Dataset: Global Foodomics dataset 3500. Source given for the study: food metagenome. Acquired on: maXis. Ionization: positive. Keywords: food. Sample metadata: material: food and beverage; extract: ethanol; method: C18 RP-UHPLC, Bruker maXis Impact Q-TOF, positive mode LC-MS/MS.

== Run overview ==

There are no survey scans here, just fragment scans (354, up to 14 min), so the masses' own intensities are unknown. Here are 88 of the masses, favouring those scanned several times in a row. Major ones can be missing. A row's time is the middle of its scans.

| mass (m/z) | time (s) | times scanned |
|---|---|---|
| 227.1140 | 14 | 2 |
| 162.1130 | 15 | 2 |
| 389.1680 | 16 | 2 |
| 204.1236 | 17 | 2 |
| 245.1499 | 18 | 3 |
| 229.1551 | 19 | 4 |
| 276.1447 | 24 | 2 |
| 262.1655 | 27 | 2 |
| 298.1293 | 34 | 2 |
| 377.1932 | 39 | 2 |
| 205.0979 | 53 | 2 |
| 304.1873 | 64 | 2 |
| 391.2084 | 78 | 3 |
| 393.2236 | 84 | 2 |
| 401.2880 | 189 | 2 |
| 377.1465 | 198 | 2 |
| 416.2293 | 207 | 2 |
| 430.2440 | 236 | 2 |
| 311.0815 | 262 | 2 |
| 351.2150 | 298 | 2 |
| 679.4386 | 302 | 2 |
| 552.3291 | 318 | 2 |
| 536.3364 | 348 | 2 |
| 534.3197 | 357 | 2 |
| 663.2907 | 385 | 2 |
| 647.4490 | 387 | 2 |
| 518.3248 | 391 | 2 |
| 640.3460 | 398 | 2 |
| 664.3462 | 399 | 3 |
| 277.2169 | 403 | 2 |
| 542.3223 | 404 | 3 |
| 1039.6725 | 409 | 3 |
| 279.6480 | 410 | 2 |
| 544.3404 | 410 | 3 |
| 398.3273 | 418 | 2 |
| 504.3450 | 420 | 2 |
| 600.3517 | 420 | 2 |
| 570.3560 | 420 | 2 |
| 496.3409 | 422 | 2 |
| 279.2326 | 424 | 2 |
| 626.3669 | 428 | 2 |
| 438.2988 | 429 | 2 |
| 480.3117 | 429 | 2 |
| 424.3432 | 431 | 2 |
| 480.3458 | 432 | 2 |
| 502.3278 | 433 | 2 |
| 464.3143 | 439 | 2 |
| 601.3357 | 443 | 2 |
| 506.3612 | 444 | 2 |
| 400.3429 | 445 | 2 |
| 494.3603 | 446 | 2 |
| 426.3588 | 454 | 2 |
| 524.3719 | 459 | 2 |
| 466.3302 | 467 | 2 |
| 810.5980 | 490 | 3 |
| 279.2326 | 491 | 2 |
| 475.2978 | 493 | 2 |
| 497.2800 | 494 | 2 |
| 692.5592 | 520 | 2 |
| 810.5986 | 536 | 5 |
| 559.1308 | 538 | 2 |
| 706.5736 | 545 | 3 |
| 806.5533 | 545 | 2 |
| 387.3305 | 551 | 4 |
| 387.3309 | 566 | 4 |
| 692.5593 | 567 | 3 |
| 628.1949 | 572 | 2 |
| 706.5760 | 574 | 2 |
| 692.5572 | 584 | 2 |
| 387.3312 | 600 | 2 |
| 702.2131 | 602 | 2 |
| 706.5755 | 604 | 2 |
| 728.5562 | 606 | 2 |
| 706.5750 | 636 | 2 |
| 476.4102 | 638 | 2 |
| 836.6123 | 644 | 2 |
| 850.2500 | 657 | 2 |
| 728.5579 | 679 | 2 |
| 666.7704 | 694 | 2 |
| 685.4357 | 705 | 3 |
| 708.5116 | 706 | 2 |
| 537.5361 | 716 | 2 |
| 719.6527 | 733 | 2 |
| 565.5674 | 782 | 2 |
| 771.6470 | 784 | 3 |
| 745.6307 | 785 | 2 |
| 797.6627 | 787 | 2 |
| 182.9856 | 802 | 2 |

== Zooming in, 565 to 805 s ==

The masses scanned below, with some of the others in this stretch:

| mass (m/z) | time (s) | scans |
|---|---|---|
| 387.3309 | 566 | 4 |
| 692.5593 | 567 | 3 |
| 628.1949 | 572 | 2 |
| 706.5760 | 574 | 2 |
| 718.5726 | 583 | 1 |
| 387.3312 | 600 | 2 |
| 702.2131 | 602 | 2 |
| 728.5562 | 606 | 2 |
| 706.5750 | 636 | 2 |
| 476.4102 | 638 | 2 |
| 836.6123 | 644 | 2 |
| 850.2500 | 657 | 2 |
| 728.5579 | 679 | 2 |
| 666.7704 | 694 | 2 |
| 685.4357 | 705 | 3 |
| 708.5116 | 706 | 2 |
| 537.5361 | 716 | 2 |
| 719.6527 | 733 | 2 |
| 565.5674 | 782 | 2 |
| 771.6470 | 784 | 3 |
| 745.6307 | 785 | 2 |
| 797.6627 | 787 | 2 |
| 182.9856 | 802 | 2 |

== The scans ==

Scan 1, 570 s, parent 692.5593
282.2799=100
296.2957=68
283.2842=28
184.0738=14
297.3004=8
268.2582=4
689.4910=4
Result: Best ion formula, uncertain: C38H76NO9+. What was isolated is the M+2 isotope of that ion.

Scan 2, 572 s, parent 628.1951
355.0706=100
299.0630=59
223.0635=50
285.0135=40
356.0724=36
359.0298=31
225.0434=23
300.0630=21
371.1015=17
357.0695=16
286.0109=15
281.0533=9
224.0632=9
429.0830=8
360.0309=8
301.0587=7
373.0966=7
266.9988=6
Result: Likely siloxane background ion. Estimated probability 0.95.

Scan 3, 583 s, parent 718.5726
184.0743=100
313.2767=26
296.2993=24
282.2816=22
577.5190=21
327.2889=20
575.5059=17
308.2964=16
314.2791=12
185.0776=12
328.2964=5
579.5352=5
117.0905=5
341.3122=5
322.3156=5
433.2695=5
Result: ether phosphatidylcholine; PC O-32:1; C40H80NO7P; [M+H]+.
Assigned peaks: 282.2816: C18H36NO+ | 308.2964: C20H38NO+ | 313.2767: C19H37O3+ | 575.5059: C37H67O4+

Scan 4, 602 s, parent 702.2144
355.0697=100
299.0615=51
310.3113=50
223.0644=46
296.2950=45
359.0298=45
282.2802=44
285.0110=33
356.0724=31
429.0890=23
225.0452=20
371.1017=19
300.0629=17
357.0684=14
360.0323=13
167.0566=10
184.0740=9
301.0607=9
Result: Likely siloxane background ion. Estimated probability 0.95.

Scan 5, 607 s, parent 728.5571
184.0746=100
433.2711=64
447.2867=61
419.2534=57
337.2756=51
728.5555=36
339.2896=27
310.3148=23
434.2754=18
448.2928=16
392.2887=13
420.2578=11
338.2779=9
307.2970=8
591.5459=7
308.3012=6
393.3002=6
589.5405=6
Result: Best ion formula, uncertain: C41H79NO7P+. This scan alone may not settle the call.

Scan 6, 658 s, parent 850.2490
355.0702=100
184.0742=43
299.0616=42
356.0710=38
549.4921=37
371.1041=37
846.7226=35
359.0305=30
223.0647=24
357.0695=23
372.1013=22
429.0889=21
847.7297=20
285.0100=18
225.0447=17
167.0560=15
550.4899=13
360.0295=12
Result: Likely siloxane background ion. Estimated probability 0.95.

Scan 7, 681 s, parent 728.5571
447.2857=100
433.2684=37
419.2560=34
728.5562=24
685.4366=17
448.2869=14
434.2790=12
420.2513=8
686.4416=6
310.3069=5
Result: Best ion formula, uncertain: C41H79NO7P+. This scan alone may not settle the call.

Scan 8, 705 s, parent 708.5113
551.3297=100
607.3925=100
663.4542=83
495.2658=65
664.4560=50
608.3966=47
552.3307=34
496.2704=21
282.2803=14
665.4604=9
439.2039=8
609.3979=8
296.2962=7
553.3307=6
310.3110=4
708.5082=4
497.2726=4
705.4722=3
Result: Formula candidates: C37H76NO7P2+, score 0.27.

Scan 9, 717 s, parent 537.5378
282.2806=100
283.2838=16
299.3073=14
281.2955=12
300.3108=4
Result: Tentatively N-[2-(hexadecanoylamino)ethyl]hexadecanamide, CCCCCCCCCCCCCCCC(=O)NCCNC(=O)CCCCCCCCCCCCCCC or a related isomer (C34H68N2O2, [M+H]+). Estimated probability 0.68. Class: Fatty Acyls.
Assigned peaks: 282.2806: C18H36NO+ | 299.3073: C18H39N2O+

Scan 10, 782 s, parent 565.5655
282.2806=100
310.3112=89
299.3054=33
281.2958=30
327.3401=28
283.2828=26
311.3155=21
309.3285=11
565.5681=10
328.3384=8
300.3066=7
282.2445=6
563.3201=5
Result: Tentatively N-[2-(hexadecanoylamino)ethyl]octadecanamide, CCCCCCCCCCCCCCCCCC(=O)NCCNC(=O)CCCCCCCCCCCCCCC or a related isomer (C36H72N2O2, [M+H]+).

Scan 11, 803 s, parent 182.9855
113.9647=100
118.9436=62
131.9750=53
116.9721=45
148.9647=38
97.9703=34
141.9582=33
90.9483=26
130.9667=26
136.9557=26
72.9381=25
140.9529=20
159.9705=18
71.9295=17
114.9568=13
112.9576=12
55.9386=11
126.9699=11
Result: Likely inorganic or metal-containing ion. Estimated probability 0.80.

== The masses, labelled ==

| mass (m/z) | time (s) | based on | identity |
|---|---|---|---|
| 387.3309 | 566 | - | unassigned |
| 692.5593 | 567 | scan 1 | perhaps an isotope peak of C38H76NO9+ |
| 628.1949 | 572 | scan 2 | probably a siloxane background ion |
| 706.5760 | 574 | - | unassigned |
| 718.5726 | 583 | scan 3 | PC O-32:1, C40H80NO7P [M+H]+ |
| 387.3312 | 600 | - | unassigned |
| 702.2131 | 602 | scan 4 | probably a siloxane background ion |
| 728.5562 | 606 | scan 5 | tentatively C41H79NO7P+ |
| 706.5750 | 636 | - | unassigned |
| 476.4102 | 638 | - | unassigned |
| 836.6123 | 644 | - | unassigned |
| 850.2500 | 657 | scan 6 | probably a siloxane background ion |
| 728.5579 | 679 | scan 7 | tentatively C41H79NO7P+ |
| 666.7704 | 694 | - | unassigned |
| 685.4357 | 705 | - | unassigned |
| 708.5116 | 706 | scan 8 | unassigned |
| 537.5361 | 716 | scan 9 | tentatively N-[2-(hexadecanoylamino)ethyl]hexadecanamide or an isomer, C34H68N2O2 [M+H]+, usually a lab contaminant |
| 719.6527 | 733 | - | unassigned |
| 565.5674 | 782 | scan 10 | tentatively N-[2-(hexadecanoylamino)ethyl]octadecanamide or an isomer, C36H72N2O2 [M+H]+, usually a lab contaminant |
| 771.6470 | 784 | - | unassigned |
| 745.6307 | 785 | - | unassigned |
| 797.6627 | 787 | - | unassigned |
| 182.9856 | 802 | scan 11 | probably an inorganic or metal-containing ion |